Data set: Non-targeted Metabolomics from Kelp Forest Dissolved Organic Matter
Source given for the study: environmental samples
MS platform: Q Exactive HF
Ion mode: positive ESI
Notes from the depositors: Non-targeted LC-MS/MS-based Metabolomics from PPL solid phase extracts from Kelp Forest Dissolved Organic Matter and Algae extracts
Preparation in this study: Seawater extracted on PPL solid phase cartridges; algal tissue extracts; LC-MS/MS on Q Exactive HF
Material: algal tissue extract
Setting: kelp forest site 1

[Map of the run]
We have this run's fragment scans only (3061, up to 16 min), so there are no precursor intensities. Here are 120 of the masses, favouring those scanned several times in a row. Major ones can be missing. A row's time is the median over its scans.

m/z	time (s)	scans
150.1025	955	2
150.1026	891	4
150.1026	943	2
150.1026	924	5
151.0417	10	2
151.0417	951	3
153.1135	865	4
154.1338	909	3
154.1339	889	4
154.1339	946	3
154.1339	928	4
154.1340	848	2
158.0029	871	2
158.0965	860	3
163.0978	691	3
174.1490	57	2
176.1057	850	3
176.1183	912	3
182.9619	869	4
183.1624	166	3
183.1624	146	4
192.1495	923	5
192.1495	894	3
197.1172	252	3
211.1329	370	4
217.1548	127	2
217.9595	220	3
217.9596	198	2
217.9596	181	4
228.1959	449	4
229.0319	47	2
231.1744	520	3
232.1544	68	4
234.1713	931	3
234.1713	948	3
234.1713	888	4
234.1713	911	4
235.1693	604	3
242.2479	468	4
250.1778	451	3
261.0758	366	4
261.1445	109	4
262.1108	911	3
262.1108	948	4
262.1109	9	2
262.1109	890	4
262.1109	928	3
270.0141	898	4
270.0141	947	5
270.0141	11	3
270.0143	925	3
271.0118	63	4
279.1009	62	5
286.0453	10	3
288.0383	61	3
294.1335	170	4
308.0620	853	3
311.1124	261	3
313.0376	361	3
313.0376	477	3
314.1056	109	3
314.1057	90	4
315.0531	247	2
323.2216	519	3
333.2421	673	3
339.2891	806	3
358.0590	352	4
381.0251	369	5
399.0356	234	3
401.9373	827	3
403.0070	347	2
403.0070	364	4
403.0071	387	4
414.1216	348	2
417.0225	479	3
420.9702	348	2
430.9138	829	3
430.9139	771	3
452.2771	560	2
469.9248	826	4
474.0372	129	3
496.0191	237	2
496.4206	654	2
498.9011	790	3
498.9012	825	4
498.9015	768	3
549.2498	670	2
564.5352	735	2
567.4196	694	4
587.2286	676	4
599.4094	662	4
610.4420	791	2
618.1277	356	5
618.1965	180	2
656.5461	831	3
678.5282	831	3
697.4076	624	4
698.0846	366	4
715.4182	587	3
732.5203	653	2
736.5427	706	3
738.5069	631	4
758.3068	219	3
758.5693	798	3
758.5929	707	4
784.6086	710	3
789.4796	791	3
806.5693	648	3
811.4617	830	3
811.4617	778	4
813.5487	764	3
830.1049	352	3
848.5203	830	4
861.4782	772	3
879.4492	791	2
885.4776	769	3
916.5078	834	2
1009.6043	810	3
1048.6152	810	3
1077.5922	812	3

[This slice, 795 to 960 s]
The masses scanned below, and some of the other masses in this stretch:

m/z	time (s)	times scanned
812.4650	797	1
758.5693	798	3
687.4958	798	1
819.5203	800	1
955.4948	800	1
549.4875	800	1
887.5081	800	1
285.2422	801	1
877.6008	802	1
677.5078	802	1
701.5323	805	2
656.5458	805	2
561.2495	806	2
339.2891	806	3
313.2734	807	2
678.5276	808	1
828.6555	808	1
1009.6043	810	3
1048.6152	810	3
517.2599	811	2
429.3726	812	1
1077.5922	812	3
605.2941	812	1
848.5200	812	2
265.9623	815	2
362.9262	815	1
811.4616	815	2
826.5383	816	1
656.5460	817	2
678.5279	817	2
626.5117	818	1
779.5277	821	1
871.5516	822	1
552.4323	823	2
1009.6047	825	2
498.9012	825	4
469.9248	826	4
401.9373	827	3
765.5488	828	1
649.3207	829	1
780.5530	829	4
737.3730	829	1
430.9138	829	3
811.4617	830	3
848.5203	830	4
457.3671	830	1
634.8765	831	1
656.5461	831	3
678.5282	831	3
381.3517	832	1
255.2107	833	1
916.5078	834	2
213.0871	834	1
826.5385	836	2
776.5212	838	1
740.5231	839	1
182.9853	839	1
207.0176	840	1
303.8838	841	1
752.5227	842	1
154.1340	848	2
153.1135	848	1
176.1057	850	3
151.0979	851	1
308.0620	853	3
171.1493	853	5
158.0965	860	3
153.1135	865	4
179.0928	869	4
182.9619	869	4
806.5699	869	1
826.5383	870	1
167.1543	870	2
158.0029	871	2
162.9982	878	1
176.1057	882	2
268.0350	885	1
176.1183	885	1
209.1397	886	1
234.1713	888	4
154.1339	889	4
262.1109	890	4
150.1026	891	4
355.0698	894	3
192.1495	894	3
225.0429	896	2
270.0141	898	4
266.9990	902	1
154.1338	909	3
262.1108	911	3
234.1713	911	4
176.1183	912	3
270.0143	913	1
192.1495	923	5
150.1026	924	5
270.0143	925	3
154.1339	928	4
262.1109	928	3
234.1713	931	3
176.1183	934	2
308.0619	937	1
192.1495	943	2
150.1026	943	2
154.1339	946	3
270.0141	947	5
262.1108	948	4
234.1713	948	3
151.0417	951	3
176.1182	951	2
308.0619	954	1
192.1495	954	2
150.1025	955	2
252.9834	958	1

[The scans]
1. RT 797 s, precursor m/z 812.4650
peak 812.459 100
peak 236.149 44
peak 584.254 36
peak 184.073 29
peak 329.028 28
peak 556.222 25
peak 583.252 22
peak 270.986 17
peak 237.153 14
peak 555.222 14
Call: No confident formula. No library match.

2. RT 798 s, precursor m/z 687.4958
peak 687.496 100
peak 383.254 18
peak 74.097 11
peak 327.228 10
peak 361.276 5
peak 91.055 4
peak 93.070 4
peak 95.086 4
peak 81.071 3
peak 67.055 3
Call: Fragments with one fitting formula: 95.086 C7H11+, 93.070 C7H9+, 91.055 C7H7+, 74.097 C4H12N+, 67.055 C5H7+. Commonly read as 91.055 (benzyl or tropylium), though other structures fit. No confident formula. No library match.

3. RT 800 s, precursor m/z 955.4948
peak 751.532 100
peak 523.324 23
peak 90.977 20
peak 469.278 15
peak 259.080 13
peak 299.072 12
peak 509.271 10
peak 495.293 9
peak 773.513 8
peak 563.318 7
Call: No confident formula. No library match.

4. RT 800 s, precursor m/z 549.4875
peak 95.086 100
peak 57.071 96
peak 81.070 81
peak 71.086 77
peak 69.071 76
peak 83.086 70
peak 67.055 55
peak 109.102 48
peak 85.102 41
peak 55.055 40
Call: Composition C35H65O4+; not identified further. Estimated probability 1.00.

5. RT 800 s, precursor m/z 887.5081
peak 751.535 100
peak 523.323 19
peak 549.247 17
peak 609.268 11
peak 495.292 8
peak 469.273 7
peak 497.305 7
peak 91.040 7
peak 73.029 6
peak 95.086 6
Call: Fragments with one fitting formula: 95.086 C7H11+, 73.029 C3H5O2+. No confident formula. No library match.

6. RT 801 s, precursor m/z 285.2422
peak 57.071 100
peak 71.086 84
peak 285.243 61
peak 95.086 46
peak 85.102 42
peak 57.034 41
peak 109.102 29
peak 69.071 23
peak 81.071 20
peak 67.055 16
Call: Composition C17H33O3+; not identified further. Estimated probability 1.00.

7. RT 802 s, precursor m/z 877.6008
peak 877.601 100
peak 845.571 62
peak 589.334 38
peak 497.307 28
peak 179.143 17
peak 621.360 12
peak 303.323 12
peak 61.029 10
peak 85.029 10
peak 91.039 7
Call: Fragments with one fitting formula: 91.039 C3H7O3+, 85.029 C4H5O2+, 61.029 C2H5O2+. No confident formula. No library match.

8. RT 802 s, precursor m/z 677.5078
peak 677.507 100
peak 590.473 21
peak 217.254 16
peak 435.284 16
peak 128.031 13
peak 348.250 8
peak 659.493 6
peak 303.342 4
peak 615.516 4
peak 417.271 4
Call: Tentative composition C37H70N2NaO7+. This spectrum alone may not be enough to confirm it.

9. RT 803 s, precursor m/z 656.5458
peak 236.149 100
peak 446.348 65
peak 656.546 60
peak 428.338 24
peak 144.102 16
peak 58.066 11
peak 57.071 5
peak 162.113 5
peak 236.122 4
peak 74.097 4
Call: Level 3: DGTS 28:0 | C38H73NO7 | [M+H]+.

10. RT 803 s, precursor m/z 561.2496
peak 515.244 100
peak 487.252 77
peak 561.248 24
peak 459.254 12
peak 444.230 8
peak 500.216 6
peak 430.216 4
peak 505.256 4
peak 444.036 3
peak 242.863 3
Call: Losses from the precursor: C2H2O3 to 487.252. Tentative composition C34H33N4O4+. Estimated probability 0.66.

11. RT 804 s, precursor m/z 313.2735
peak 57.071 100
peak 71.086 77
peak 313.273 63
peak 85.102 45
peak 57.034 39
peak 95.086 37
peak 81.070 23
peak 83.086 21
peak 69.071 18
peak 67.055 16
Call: Likely the lipid MG 16:0 (C19H38O4, [M+H-H2O]+). Estimated probability 0.84.

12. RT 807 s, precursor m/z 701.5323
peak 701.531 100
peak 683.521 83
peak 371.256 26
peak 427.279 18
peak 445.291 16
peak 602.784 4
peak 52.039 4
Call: Tentative composition C41H74NaO7+.

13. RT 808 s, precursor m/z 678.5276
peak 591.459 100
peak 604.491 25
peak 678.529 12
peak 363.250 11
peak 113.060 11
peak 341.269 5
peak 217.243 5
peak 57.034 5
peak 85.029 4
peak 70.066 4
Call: Comes out with scan 9, and the two masses fit one molecule, C38H73NO7, as [M+H]+ there and [M+Na]+ here. That would make the ion C38H73NNaO7+.

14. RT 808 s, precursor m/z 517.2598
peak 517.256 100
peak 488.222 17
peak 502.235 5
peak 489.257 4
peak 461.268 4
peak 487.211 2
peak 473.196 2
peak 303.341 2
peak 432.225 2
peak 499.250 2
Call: Candidate ion formulas, none certain: C20H41N2O13+, score 0.31. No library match.

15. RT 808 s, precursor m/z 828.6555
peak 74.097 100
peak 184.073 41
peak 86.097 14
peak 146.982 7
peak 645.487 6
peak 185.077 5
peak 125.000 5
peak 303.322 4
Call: Fragments with one fitting formula: 86.097 C5H12N+, 74.097 C4H12N+. No confident formula. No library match.

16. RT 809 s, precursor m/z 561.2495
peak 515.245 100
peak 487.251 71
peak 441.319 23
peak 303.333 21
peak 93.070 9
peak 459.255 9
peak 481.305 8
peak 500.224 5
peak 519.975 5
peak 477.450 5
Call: Losses from the precursor: CH2O2 to 515.245, C2H2O3 to 487.251. Assigned ions: 515.245 C33H31N4O2+, 487.251 C32H31N4O+. Tentative composition C34H33N4O4+. Estimated probability 0.66.

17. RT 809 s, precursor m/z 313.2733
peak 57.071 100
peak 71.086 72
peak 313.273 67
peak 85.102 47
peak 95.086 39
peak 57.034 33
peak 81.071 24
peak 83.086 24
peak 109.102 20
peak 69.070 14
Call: Likely the lipid MG 16:0 (C19H38O4, [M+H-H2O]+). Estimated probability 0.84.

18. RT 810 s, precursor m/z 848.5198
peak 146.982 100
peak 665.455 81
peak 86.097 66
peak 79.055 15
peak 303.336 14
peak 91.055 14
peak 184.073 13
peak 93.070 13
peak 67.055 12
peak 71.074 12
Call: Ion C48H76NNaO8P+, likely [M+Na]+ of C48H76NO8P; structure open. Estimated probability 0.94.

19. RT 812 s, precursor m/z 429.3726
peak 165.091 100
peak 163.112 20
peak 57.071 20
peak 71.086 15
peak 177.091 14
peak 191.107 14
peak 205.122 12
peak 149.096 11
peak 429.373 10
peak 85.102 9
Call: Assigned product ions: 165.091 C10H13O2+, 163.112 C11H15O+, 57.071 C4H9+. Composition C29H49O2+; not identified further. Estimated probability 0.99.

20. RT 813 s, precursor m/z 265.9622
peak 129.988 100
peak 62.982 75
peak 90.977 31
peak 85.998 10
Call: Likely inorganic or metal-containing ion. Estimated probability 0.80.

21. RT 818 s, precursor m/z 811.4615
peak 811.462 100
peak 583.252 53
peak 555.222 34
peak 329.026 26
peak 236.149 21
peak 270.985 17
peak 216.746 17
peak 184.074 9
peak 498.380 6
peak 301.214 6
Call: No confident formula. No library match.

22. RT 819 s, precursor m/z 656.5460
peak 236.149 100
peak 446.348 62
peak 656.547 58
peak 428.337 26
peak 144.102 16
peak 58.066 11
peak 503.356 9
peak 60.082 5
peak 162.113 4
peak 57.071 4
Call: Assigned product ions: 446.348 C24H48NO6+, 236.149 C10H22NO5+. Fragments are those of a DGTS or DGTA betaine lipid. Mass fits DGTS 28:0, C38H73NO7, as [M+H]+.

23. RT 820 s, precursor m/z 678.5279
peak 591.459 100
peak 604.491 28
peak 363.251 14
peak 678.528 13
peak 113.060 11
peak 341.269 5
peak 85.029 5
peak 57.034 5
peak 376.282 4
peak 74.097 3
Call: Elutes with scan 22, and the two masses fit one molecule, C38H73NO7, as [M+H]+ there and [M+Na]+ here. The ion is then C38H73NNaO7+.

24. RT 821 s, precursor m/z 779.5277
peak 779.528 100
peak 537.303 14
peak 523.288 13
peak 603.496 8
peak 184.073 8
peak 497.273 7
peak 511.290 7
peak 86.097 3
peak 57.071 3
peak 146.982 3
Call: Fragments with one fitting formula: 86.097 C5H12N+, 57.071 C4H9+. No confident formula. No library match.

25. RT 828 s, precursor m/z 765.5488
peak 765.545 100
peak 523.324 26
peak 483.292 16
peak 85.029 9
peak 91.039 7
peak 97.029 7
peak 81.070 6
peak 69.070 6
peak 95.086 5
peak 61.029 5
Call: Fragments with one fitting formula: 97.029 C5H5O2+, 91.039 C3H7O3+, 85.029 C4H5O2+, 81.070 C6H9+, 69.070 C5H9+. No confident formula. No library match.

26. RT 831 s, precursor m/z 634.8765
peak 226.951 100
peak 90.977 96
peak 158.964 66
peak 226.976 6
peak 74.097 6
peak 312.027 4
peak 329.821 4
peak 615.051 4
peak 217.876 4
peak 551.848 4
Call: Likely salt cluster ion. Estimated probability 0.80.

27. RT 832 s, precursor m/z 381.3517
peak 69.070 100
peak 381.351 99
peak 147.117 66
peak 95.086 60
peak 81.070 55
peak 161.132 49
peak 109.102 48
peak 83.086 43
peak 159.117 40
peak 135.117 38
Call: Assigned product ions: 147.117 C11H15+, 95.086 C7H11+, 69.070 C5H9+. Ion C28H45+, likely [M+H-H2O]+ of C28H46O; structure open. Estimated probability 0.71.
Ranked candidates for C28H46O [M+H-H2O]+: 24-Methylenecholesterol, C=C(CCC(C)C1CCC2C3CC=C4CC(O)CCC4(C)C3CCC12C)C(C)C 12% | something else 88%

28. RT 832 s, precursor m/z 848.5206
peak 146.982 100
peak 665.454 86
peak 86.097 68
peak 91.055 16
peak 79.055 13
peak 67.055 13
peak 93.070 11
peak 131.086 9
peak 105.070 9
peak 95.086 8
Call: Ion C48H76NNaO8P+, likely [M+Na]+ of C48H76NO8P; structure open. Estimated probability 0.94.

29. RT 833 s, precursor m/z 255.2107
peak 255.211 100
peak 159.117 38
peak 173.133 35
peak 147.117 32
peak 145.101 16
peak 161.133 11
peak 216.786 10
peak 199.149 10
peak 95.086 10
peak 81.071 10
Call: Composition C19H27+; not identified further. Estimated probability 1.00. Class: Steroids and steroid derivatives.

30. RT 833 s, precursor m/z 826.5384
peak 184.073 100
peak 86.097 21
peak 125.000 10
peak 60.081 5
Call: Tentative composition C46H78NNaO8P+. This ion alone may not settle the call. Estimated probability 0.85.

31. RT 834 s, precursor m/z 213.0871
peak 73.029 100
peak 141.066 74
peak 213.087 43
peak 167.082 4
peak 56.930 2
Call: Fragment formulas: 141.066 C6H9N2O2+, 73.029 C3H5O2+. Ion C9H13N2O4+, likely [M+H]+ of C9H12N2O4; structure open. Estimated probability 0.84.
Ranked candidates for C9H12N2O4 [M+H]+: 3-[3-(2-carboxyethyl)imidazol-3-ium-1-yl]propanoic acid, O=C([O-])CC[n+]1ccn(CCC(=O)O)c1 12% | something else 88%

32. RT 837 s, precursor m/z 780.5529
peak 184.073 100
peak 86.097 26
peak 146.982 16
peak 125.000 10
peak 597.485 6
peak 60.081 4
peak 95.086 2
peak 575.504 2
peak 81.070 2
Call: A weak lead: PC 36:5, C44H78NO8P, [M+H]+. Estimated probability 0.68.

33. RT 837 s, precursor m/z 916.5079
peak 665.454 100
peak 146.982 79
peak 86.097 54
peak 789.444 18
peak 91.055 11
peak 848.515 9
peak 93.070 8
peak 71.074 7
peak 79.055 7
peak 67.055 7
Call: Fragments with one fitting formula: 93.070 C7H9+, 91.055 C7H7+, 86.097 C5H12N+, 79.055 C6H7+, 67.055 C5H7+. No confident formula. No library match.

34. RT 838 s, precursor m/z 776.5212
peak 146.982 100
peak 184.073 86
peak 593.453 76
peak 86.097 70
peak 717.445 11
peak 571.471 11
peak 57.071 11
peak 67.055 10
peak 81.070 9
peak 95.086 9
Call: Ion C42H76NNaO8P+, likely [M+Na]+ of C42H76NO8P; structure open. Estimated probability 0.96.

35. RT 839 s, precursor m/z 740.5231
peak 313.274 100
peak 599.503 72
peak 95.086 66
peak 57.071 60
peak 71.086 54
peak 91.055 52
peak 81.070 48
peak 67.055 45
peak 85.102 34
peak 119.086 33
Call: Composition C41H75NO8P+; not identified further. Estimated probability 1.00. Class: Glycerophospholipids.

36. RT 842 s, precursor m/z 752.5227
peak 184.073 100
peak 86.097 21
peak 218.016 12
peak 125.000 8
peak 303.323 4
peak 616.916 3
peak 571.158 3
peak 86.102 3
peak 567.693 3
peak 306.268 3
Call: Fragments are those of a phosphatidylcholine. Mass fits PC 34:5, C42H74NO8P, as [M+H]+. Sum composition; the individual chains are not resolved.

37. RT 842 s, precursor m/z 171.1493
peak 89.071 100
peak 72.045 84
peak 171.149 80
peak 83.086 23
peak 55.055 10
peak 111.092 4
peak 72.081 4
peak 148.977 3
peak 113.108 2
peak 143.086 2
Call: Fragments: 89.071 C3H9N2O+, 72.045 C3H6NO+. Ion C9H19N2O+, likely [M+H]+ of C9H18N2O; structure open. Estimated probability 0.91.
Ranked candidates for C9H18N2O [M+H]+: 3-Cyclohexyl-1,1-dimethylurea, CN(C)C(=O)NC1CCCCC1 15% | something else 85%

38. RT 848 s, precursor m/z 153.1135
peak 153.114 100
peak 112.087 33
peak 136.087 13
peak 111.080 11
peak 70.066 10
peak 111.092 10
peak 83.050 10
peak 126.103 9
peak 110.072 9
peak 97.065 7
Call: Assigned product ions: 136.087 C7H10N3+, 112.087 C5H10N3+. Composition C7H13N4+; not identified further. Estimated probability 0.99.

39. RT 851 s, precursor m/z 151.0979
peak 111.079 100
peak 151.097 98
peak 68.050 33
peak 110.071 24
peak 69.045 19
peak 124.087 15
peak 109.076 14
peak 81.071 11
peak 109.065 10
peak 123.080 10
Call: Composition C7H11N4+; not identified further. Estimated probability 0.99.

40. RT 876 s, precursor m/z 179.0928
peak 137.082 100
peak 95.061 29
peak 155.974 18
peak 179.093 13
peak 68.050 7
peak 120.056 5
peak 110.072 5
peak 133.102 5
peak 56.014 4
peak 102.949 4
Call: Losses from the precursor: C2H2O to 137.082. Ion C8H11N4O+, likely [M+H]+ of C8H10N4O; structure open. A better scan would help confirm this. Estimated probability 0.85.

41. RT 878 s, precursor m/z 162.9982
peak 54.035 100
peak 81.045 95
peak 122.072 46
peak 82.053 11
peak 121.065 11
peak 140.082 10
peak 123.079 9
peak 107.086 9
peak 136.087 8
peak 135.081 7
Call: No confident formula. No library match.

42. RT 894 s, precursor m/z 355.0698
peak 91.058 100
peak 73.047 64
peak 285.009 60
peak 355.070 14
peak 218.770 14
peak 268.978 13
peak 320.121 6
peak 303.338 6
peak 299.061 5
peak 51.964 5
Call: Likely siloxane background ion. Estimated probability 0.95.

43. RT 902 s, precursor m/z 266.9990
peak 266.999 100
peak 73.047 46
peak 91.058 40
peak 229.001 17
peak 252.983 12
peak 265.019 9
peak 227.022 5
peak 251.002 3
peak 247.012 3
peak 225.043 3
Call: Likely metal adduct ion. Estimated probability 0.59.

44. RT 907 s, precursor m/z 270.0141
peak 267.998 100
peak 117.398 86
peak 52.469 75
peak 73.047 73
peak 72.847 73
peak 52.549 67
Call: Likely siloxane background ion. Estimated probability 0.95.

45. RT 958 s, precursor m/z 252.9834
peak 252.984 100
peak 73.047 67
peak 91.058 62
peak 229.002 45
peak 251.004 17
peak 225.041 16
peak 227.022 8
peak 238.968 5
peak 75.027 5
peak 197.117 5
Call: Likely metal adduct ion. Estimated probability 0.91.

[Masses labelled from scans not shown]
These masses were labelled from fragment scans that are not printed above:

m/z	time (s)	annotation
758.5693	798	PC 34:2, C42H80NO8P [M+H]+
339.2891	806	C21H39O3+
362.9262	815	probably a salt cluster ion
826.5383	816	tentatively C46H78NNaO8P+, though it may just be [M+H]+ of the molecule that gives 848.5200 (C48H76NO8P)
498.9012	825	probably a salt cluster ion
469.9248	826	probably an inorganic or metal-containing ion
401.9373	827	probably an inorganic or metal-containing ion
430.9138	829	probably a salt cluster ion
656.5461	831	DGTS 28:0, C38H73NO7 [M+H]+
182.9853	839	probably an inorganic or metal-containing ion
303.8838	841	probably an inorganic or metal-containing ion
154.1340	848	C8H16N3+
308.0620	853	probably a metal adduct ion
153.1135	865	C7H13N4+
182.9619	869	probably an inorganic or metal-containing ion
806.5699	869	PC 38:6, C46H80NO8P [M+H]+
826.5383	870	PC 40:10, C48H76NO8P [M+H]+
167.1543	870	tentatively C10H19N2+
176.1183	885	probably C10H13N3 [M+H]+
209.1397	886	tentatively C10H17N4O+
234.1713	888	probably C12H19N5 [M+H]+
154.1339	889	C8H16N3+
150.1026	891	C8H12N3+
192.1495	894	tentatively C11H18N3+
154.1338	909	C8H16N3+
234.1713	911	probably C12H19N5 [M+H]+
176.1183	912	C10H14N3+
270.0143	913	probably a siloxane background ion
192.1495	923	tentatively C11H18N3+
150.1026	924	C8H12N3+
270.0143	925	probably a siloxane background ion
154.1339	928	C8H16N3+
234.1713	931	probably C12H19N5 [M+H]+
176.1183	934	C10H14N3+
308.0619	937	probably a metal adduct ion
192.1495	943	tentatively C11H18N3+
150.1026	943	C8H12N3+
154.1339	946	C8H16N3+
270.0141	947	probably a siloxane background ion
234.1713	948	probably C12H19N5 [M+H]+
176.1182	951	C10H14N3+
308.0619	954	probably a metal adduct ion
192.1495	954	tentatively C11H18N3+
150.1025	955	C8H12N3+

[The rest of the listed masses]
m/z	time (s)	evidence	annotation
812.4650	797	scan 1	not assigned
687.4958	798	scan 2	not assigned
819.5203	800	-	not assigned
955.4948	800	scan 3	not assigned
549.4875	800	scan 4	C35H65O4+
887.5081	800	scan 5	not assigned
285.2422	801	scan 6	C17H33O3+
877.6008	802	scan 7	not assigned
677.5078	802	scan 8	tentatively C37H70N2NaO7+
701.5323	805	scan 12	tentatively C41H74NaO7+
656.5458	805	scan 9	DGTS 28:0, C38H73NO7 [M+H]+
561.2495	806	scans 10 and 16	tentatively C34H33N4O4+
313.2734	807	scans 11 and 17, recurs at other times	likely MG 16:0, C19H38O4 [M+H-H2O]+ (perhaps background, or a peak's tail)
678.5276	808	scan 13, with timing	probably [M+Na]+ of the molecule that gives 656.5458 (DGTS 28:0)
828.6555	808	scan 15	not assigned
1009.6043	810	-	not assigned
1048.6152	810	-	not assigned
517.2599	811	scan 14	not assigned
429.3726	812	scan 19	C29H49O2+
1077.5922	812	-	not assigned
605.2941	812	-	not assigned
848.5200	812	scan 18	probably C48H76NO8P [M+Na]+
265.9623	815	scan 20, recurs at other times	probably an inorganic or metal-containing ion (perhaps background, or a peak's tail)
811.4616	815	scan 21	not assigned
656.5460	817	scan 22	DGTS 28:0, C38H73NO7 [M+H]+
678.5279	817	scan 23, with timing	probably [M+Na]+ of the molecule that gives 656.5460 (DGTS 28:0)
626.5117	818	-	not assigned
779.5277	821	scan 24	not assigned
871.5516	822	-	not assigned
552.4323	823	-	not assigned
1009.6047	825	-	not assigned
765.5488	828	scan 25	not assigned
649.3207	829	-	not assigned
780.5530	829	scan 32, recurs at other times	tentatively PC 36:5, C44H78NO8P [M+H]+ (perhaps background, or a peak's tail)
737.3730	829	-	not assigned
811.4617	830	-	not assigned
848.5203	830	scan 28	probably C48H76NO8P [M+Na]+
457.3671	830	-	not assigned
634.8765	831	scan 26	probably a salt cluster ion
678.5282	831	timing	probably [M+Na]+ of the molecule that gives 656.5461 (DGTS 28:0)
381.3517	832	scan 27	probably C28H46O [M+H-H2O]+
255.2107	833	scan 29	C19H27+
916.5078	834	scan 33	not assigned
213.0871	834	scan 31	probably C9H12N2O4 [M+H]+
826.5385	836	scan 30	tentatively C46H78NNaO8P+
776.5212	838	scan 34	probably C42H76NO8P [M+Na]+
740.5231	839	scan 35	C41H75NO8P+
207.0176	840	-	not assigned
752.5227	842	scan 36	PC 34:5, C42H74NO8P [M+H]+
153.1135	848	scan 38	C7H13N4+
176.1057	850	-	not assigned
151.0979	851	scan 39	C7H11N4+
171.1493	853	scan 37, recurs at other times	probably C9H18N2O [M+H]+ (perhaps background, or a peak's tail)
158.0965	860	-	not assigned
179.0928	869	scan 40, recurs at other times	probably C8H10N4O [M+H]+ (perhaps background, or a peak's tail)
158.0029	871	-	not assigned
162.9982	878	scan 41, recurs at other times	not assigned (perhaps background, or a peak's tail)
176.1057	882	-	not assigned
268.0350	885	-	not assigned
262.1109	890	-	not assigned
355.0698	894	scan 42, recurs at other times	probably a siloxane background ion (perhaps background, or a peak's tail)
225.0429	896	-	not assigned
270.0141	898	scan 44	probably a siloxane background ion
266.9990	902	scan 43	probably a metal adduct ion
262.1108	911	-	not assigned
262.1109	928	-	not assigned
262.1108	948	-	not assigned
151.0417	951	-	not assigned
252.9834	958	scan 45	probably a metal adduct ion

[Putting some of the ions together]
- At 805 s, 2 masses probably come from one molecule, DGTS 28:0 (C38H73NO7): 656.5458 [M+H]+ and 678.5276 [M+Na]+.
- At 817 s, 2 masses probably come from one molecule, DGTS 28:0 (C38H73NO7): 656.5460 [M+H]+ and 678.5279 [M+Na]+.
- At 831 s, 2 masses probably come from one molecule, DGTS 28:0 (C38H73NO7): 656.5461 [M+H]+ and 678.5282 [M+Na]+.